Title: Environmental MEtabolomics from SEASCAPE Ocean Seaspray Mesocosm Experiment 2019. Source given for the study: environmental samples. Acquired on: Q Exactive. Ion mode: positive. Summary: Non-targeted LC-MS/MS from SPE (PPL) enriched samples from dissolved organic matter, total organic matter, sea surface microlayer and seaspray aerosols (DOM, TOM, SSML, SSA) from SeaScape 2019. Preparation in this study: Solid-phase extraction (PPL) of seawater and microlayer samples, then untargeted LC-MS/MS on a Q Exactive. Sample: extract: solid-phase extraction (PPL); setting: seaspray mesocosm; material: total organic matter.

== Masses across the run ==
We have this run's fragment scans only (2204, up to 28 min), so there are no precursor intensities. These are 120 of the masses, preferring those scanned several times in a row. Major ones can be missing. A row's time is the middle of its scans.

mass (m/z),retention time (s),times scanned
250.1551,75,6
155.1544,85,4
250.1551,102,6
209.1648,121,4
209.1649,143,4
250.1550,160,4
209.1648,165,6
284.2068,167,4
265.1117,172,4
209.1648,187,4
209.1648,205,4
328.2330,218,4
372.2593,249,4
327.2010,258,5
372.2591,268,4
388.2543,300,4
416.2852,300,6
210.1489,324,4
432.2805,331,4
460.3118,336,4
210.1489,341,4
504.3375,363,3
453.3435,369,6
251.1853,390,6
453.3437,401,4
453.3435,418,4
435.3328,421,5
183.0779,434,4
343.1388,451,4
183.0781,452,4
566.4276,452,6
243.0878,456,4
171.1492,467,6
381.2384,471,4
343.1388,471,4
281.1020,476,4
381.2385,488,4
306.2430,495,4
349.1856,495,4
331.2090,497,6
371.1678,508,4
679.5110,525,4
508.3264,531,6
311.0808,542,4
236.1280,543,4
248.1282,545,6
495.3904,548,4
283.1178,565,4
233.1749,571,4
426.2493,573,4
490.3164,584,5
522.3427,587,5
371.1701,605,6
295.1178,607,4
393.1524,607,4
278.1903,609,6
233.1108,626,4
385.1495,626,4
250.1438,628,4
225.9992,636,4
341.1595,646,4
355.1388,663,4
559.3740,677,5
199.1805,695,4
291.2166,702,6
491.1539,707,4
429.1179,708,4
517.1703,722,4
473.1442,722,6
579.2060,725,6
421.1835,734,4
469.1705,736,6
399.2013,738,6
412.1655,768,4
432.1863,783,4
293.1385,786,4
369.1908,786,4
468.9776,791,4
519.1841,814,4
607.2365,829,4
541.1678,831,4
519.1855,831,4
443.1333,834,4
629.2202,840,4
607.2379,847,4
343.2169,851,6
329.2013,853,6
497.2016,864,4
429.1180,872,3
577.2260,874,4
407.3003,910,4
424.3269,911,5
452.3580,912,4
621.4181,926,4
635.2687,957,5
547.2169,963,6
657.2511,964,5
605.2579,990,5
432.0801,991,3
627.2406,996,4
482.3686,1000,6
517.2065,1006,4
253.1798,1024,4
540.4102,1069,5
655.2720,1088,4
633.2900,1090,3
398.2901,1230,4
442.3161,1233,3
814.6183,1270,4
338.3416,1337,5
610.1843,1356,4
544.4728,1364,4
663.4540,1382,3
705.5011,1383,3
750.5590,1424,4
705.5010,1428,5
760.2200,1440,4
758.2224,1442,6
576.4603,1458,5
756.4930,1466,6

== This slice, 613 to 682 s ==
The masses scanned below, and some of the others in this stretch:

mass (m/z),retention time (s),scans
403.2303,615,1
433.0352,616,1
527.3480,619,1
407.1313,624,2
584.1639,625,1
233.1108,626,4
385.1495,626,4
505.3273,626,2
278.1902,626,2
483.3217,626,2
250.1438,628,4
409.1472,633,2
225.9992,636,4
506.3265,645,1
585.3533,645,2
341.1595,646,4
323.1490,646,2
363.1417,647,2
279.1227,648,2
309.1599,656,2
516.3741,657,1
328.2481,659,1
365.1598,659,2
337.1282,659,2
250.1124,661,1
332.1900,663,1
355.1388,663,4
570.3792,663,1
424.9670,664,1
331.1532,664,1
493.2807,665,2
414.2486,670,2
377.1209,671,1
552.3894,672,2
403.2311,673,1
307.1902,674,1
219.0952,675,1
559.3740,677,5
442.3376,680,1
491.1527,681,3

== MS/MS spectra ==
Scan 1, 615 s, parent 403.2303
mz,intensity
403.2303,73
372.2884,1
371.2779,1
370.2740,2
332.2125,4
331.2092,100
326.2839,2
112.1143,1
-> Ion C18H36NaO8+, likely [M+Na]+ of C18H36O8; structure open.
Assigned peaks:
  403.2303 = C18H36NaO8+ (precursor)
  331.2092 = C15H32NaO6+ loss of C3H4O2
Ranked candidates for C18H36O8 [M+Na]+:
  CCC(C)COCCOCCOCCOCCOCCOCCC(=O)O, p=22%
  CC(O)COC(C)COC(C)COC(C)COC(C)COCCC(=O)O, p=11%
  CC(O)COC(C)COC(C)COC(C)COC(C)COC(C)C(=O)O (in silico), p=3%
  not listed, p=64%

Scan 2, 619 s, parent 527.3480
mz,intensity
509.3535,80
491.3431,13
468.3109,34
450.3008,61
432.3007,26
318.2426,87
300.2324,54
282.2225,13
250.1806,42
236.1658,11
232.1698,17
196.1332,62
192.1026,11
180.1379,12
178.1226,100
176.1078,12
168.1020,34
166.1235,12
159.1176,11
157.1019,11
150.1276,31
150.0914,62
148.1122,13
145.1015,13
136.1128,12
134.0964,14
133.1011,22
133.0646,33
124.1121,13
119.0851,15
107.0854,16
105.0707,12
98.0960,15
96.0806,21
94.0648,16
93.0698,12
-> Ion formula C31H47N2O5+; adduct and structure open.
Assigned peaks:
  468.3109 = C29H42NO4+ loss of C2H5NO
  450.3008 = C29H40NO3+ loss of C2H7NO2
  432.3007 = C30H40O2+•
  318.2426 = C20H32NO2+
  300.2324 = C20H30NO+
  282.2225 = C20H28N+
  250.1806 = C15H24NO2+
  232.1698 = C15H22NO+
  196.1332 = C11H18NO2+
  192.1026 = C11H14NO2+
  180.1379 = C11H18NO+
  178.1226 = C11H16NO+
  176.1078 = C11H14NO+
  168.1020 = C9H14NO2+
  166.1235 = C10H16NO+
  159.1176 = C12H15+
  157.1019 = C12H13+
  150.1276 = C10H16N+
  150.0914 = C9H12NO+
  148.1122 = C10H14N+
  145.1015 = C11H13+
  136.1128 = C9H14N+
  134.0964 = C9H12N+
  133.1011 = C10H13+
  133.0646 = C9H9O+
  124.1121 = C8H14N+
  119.0851 = C9H11+
  107.0854 = C8H11+
  105.0707 = C8H9+
  98.0960 = C6H12N+
  96.0806 = C6H10N+
  94.0648 = C6H8N+
  93.0698 = C7H9+

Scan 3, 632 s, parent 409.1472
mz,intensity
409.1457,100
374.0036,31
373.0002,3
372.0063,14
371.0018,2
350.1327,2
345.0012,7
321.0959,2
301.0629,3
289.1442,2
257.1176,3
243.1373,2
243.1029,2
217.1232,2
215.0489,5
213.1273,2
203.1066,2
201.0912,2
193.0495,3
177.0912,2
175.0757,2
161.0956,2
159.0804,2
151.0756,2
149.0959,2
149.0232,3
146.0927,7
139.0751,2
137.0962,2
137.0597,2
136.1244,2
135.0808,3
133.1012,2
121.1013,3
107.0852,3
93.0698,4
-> Fragments with one fitting formula: 161.0956 C11H13O+, 151.0756 C9H11O2+, 149.0959 C10H13O+, 146.0927 C5H12N3O2+, 137.0962 C9H13O+, 137.0597 C8H9O2+, 135.0808 C9H11O+, 133.1012 C10H13+, 121.1013 C9H13+, 107.0852 C8H11+, 93.0698 C7H9+.

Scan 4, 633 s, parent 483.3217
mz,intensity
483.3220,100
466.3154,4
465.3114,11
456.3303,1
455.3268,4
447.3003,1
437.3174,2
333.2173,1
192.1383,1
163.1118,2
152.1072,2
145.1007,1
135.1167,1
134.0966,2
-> Ion formula C29H43N2O4+; adduct and structure open.
Assigned peaks:
  483.3220 = C29H43N2O4+ (precursor)
  465.3114 = C29H41N2O3+ loss of H2O
  455.3268 = C28H43N2O3+ loss of CO
  447.3003 = C29H39N2O2+ loss of 2 H2O
  437.3174 = C28H41N2O2+ loss of CH2O2
  333.2173 = C19H29N2O3+
  192.1383 = C12H18NO+
  163.1118 = C11H15O+
  152.1072 = C9H14NO+
  145.1007 = C11H13+
  135.1167 = C10H15+
  134.0966 = C9H12N+

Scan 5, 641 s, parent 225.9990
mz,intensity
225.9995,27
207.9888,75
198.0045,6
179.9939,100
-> [M+H]+ of C9H7NO2S2, probably 2-(1,3-benzothiazol-2-ylsulfanyl)acetic acid, O=C(O)CSc1nc2ccccc2s1.
Assigned peaks:
  225.9995 = C9H8NO2S2+ (precursor)
  207.9888 = C9H6NOS2+ loss of H2O
  198.0045 = C8H8NOS2+ loss of CO
  179.9939 = C8H6NS2+ loss of CH2O2
Ranked candidates for C9H7NO2S2 [M+H]+:
  2-(1,3-benzothiazol-2-ylsulfanyl)acetic acid, O=C(O)CSc1nc2ccccc2s1, p=79%
  not listed, p=21%

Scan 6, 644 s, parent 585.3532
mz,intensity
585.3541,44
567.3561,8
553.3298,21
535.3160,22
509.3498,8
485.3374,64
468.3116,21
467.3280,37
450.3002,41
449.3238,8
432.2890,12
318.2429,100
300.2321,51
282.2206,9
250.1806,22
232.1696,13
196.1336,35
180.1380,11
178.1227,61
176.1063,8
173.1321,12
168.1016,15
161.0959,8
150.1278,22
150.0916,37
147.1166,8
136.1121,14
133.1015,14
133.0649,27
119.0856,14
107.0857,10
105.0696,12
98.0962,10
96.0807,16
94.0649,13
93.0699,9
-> Ion C33H49N2O7+, likely [M+H]+ of C33H48N2O7; structure open. This scan alone may not settle the call.
Assigned peaks:
  585.3541 = C33H49N2O7+ (precursor)
  535.3160 = C32H43N2O5+
  485.3374 = C29H45N2O4+
  468.3116 = C29H42NO4+
  467.3280 = C29H43N2O3+
  450.3002 = C29H40NO3+
  432.2890 = C29H38NO2+
  318.2429 = C20H32NO2+
  300.2321 = C20H30NO+
  282.2206 = C20H28N+
  250.1806 = C15H24NO2+
  232.1696 = C15H22NO+
  196.1336 = C11H18NO2+
  180.1380 = C11H18NO+
  178.1227 = C11H16NO+
  176.1063 = C11H14NO+
  173.1321 = C13H17+
  168.1016 = C9H14NO2+
  161.0959 = C11H13O+
  150.1278 = C10H16N+
  150.0916 = C9H12NO+
  147.1166 = C11H15+
  136.1121 = C9H14N+
  133.1015 = C10H13+
  133.0649 = C9H9O+
  119.0856 = C9H11+
  107.0857 = C8H11+
  105.0696 = C8H9+
  98.0962 = C6H12N+
  96.0807 = C6H10N+
  94.0649 = C6H8N+
  93.0699 = C7H9+

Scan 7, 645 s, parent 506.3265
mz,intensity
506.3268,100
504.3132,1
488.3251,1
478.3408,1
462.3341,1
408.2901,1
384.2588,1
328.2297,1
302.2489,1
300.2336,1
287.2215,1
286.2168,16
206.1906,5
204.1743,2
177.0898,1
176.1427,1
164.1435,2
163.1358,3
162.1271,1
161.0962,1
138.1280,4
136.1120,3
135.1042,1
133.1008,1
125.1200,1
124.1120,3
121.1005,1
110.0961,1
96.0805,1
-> Candidate ion formulas, none certain: C32H44NO4+ 0.78. Assuming C32H44NO4+: assigned ions: 408.2901 C27H38NO2+, 286.2168 C19H28NO+, 206.1906 C14H24N+, 204.1743 C14H22N+, 176.1427 C12H18N+, 164.1435 C11H18N+, 162.1271 C11H16N+, 161.0962 C11H13O+, 138.1280 C9H16N+, 136.1120 C9H14N+, 133.1008 C10H13+, 124.1120 C8H14N+, 121.1005 C9H13+, 110.0961 C7H12N+, 96.0805 C6H10N+.

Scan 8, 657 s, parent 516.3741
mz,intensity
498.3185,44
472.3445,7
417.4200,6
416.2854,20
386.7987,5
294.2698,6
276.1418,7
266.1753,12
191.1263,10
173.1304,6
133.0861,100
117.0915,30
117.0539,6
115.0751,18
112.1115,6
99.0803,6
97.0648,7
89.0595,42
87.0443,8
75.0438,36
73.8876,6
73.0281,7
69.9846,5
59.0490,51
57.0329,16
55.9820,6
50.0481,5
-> Ion C24H54NO10+, likely [M+NH4]+ of C24H50O10; structure open.
Assigned peaks:
  266.1753 = C15H24NO3+
  133.0861 = C6H13O3+
  117.0915 = C6H13O2+
  117.0539 = C5H9O3+
  115.0751 = C6H11O2+
  99.0803 = C6H11O+
  97.0648 = C6H9O+
  89.0595 = C4H9O2+
  87.0443 = C4H7O2+
  75.0438 = C3H7O2+
  73.0281 = C3H5O2+
  59.0490 = C3H7O+
  57.0329 = C3H5O+

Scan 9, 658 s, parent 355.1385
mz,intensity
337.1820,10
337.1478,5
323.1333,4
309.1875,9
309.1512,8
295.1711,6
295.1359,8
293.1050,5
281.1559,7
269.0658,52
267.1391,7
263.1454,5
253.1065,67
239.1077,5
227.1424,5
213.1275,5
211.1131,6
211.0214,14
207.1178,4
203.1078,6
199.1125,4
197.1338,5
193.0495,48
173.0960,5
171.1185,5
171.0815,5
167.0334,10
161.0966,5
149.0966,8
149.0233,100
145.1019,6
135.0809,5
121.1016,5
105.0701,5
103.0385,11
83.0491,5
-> Ion C17H23O8+, likely [M+H]+ of C17H22O8; structure open. Likely class: Benzene and substituted derivatives.
Assigned peaks:
  269.0658 = C12H13O7+ loss of C5H10O
  253.1065 = C13H17O5+
  213.1275 = C15H17O+
  199.1125 = C14H15O+
  193.0495 = C10H9O4+
  173.0960 = C12H13O+
  167.0334 = C8H7O4+
  161.0966 = C11H13O+
  149.0966 = C10H13O+
  149.0233 = C8H5O3+
  145.1019 = C11H13+
  135.0809 = C9H11O+
  121.1016 = C9H13+
  105.0701 = C8H9+
  103.0385 = C4H7O3+
  83.0491 = C5H7O+

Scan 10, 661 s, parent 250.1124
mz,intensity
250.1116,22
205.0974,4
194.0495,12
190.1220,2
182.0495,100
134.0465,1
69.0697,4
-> [M+H]+ of C11H15N5S, probably N-(3-methylbut-2-enyl)-2-methylsulfanyl-7H-purin-6-amine, CSc1nc(NCC=C(C)C)c2[nH]cnc2n1.
Assigned peaks:
  250.1116 = C11H16N5S+ (precursor)
  194.0495 = C7H8N5S+ loss of C4H8
  182.0495 = C6H8N5S+ loss of C5H8
  69.0697 = C5H9+
Ranked candidates for C11H15N5S [M+H]+:
  N-(3-methylbut-2-enyl)-2-methylsulfanyl-7H-purin-6-amine, CSc1nc(NCC=C(C)C)c2[nH]cnc2n1, p=75%
  not listed, p=25%

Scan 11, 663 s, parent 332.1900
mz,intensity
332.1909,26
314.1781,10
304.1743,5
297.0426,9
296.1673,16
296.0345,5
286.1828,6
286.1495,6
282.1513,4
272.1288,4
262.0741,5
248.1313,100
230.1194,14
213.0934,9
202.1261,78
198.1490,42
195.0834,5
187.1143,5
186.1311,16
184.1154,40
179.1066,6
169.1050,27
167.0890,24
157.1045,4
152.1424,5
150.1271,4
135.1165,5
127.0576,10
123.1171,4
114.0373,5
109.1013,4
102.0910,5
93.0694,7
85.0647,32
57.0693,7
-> Ion C16H30NO4S+, likely [M+H]+ of C16H29NO4S; structure open.
Assigned peaks:
  332.1909 = C16H30NO4S+ (precursor)
  314.1781 = C16H28NO3S+ loss of H2O
  296.1673 = C16H26NO2S+ loss of 2 H2O
  286.1828 = C15H28NO2S+ loss of CH2O2
  282.1513 = C15H24NO2S+
  248.1313 = C11H22NO3S+ loss of C5H8O
  213.0934 = C11H17O2S+
  202.1261 = C10H20NOS+
  198.1490 = C11H20NO2+
  187.1143 = C10H19OS+
  186.1311 = C10H20NS+
  184.1154 = C10H18NS+
  179.1066 = C11H15O2+
  169.1050 = C10H17S+
  167.0890 = C10H15S+
  157.1045 = C9H17S+
  152.1424 = C10H18N+
  135.1165 = C10H15+
  127.0576 = C7H11S+
  123.1171 = C9H15+
  114.0373 = C5H8NS+
  109.1013 = C8H13+
  102.0910 = C5H12NO+
  93.0694 = C7H9+
  85.0647 = C5H9O+
  57.0693 = C4H9+

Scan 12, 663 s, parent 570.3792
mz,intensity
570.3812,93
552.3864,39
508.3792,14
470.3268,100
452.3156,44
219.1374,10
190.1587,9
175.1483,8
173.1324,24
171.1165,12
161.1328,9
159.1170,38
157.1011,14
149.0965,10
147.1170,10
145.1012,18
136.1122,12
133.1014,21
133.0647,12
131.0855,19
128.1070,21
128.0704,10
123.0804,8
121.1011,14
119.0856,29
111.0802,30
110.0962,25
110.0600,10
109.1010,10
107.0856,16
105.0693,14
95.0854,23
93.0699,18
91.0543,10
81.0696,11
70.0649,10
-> Ion formula C34H52NO6+; adduct and structure open.
Assigned peaks:
  570.3812 = C34H52NO6+ (precursor)
  508.3792 = C33H50NO3+ loss of CH2O3
  470.3268 = C29H44NO4+
  452.3156 = C29H42NO3+
  219.1374 = C14H19O2+
  190.1587 = C13H20N+
  175.1483 = C13H19+
  173.1324 = C13H17+
  171.1165 = C13H15+
  161.1328 = C12H17+
  159.1170 = C12H15+
  157.1011 = C12H13+
  149.0965 = C10H13O+
  147.1170 = C11H15+
  145.1012 = C11H13+
  136.1122 = C9H14N+
  133.1014 = C10H13+
  133.0647 = C9H9O+
  131.0855 = C10H11+
  128.1070 = C7H14NO+
  128.0704 = C6H10NO2+
  123.0804 = C8H11O+
  121.1011 = C9H13+
  119.0856 = C9H11+
  111.0802 = C7H11O+
  110.0962 = C7H12N+
  110.0600 = C6H8NO+
  109.1010 = C8H13+
  107.0856 = C8H11+
  105.0693 = C8H9+
  95.0854 = C7H11+
  93.0699 = C7H9+
  91.0543 = C7H7+
  81.0696 = C6H9+
  70.0649 = C4H8N+

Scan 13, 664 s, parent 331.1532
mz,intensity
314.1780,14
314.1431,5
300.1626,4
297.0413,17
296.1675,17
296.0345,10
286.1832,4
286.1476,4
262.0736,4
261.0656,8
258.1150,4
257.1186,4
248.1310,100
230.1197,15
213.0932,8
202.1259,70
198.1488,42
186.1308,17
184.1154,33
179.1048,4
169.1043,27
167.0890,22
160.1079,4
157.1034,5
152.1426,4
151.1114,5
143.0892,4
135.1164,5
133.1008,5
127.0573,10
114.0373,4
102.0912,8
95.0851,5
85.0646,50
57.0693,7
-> Fragments with one fitting formula: 151.1114 C10H15O+, 102.0912 C5H12NO+, 85.0646 C5H9O+, 57.0693 C4H9+.

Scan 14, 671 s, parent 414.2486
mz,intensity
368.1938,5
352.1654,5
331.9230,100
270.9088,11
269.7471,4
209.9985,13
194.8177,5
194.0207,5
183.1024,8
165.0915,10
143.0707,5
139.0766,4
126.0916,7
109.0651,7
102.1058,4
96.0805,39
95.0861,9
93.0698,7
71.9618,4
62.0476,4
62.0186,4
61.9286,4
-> Fragments with one fitting formula: 165.0915 C10H13O2+, 143.0707 C7H11O3+, 126.0916 C7H12NO+, 109.0651 C7H9O+, 96.0805 C6H10N+, 93.0698 C7H9+.

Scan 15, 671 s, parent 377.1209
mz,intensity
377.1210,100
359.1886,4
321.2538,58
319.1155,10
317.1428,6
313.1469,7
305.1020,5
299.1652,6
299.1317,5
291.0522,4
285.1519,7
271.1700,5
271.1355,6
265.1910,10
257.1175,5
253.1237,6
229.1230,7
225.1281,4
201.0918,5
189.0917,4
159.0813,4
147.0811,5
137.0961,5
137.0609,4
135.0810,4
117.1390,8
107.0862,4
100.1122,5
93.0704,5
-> Ion formula C17H22NaO8+; adduct and structure open. This scan alone may not settle the call.

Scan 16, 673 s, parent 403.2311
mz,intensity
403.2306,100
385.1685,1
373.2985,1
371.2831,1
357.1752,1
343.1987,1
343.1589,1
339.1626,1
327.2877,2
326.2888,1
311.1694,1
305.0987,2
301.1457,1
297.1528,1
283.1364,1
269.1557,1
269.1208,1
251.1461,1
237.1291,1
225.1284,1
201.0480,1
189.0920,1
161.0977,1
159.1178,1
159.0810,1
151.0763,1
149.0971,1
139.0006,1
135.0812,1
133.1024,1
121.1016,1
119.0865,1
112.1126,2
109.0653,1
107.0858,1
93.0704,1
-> Ion formula probably C24H35O3S+. This scan alone may not settle the call.

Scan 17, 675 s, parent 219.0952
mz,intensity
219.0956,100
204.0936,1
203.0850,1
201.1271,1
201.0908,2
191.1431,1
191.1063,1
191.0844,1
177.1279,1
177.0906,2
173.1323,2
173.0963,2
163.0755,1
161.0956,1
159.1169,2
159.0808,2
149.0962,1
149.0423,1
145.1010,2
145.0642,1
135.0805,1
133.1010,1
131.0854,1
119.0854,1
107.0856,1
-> Fragments with one fitting formula: 159.1169 C12H15+, 145.1010 C11H13+, 133.1010 C10H13+, 131.0854 C10H11+, 119.0854 C9H11+, 107.0856 C8H11+.

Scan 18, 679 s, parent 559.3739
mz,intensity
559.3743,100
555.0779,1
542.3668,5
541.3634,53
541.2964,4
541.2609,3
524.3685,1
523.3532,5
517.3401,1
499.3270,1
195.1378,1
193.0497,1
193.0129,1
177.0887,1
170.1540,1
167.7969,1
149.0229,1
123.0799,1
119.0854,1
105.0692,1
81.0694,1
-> Ion formula probably C32H51N2O6+.
Assigned peaks:
  559.3743 = C32H51N2O6+ (precursor)
  541.3634 = C32H49N2O5+ loss of H2O
  523.3532 = C32H47N2O4+ loss of 2 H2O

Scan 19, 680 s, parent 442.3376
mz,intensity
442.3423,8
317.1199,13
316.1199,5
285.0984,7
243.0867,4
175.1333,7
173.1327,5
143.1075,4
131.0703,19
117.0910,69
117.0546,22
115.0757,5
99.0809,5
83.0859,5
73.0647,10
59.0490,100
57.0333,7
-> [M+NH4]+ of C21H44O8, probably PPG (7), CC(O)COC(C)COC(C)COC(C)COC(C)COC(C)COC(C)CO.
Assigned peaks:
  442.3423 = C21H48NO8+ (precursor)
  175.1333 = C9H19O3+
  173.1327 = C13H17+
  143.1075 = C8H15O2+
  131.0703 = C6H11O3+
  117.0910 = C6H13O2+
  117.0546 = C5H9O3+
  115.0757 = C6H11O2+
  99.0809 = C6H11O+
  83.0859 = C6H11+
  73.0647 = C4H9O+
  59.0490 = C3H7O+
  57.0333 = C3H5O+
Ranked candidates for C21H44O8 [M+NH4]+:
  PPG (7), CC(O)COC(C)COC(C)COC(C)COC(C)COC(C)COC(C)CO, p=87%
  not listed, p=13%

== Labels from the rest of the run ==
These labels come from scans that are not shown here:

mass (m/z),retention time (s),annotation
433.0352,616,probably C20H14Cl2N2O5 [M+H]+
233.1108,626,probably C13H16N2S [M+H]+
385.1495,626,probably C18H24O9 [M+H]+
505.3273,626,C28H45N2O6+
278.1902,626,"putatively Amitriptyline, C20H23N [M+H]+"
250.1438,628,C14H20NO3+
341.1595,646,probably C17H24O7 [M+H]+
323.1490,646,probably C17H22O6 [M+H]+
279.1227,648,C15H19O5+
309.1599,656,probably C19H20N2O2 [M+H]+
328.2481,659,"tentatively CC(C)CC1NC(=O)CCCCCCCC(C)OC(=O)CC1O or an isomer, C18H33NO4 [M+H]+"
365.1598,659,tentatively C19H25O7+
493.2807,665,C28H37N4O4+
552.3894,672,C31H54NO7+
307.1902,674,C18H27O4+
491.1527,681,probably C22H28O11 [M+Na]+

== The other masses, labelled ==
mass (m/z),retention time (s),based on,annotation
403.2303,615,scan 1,probably C18H36O8 [M+Na]+
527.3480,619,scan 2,C31H47N2O5+
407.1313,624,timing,probably [M+Na]+ of the molecule that gives 385.1495 (C18H24O9)
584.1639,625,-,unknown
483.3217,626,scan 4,C29H43N2O4+
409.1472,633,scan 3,unknown
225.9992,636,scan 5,"likely 2-(1,3-benzothiazol-2-ylsulfanyl)acetic acid, C9H7NO2S2 [M+H]+, usually a lab contaminant"
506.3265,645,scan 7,unknown
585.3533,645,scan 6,probably C33H48N2O7 [M+H]+
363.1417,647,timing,probably [M+Na]+ of the molecule that gives 341.1595 (C17H24O7)
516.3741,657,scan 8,probably C24H50O10 [M+NH4]+
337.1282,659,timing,probably [M+H-H2O]+ of the molecule that gives 355.1388 (C17H22O8)
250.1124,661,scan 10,"likely N-(3-methylbut-2-enyl)-2-methylsulfanyl-7H-purin-6-amine, C11H15N5S [M+H]+"
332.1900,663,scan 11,probably C16H29NO4S [M+H]+
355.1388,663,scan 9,probably C17H22O8 [M+H]+
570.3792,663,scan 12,C34H52NO6+
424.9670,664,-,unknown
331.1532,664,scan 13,unknown
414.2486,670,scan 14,unknown
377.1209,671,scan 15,probably C17H22NaO8+
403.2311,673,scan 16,tentatively C24H35O3S+
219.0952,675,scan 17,unknown
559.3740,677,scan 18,tentatively C32H51N2O6+
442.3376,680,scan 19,"likely PPG (7), C21H44O8 [M+NH4]+, usually a lab contaminant"

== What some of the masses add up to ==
- At 626 s, 2 masses probably come from one molecule, C18H24O9: 385.1495 [M+H]+ and 407.1313 [M+Na]+.
- At 646 s, 2 masses probably come from one molecule, C17H24O7: 341.1595 [M+H]+ and 363.1417 [M+Na]+.
- At 663 s, 2 masses probably come from one molecule, C17H22O8: 355.1388 [M+H]+ and 337.1282 [M+H-H2O]+.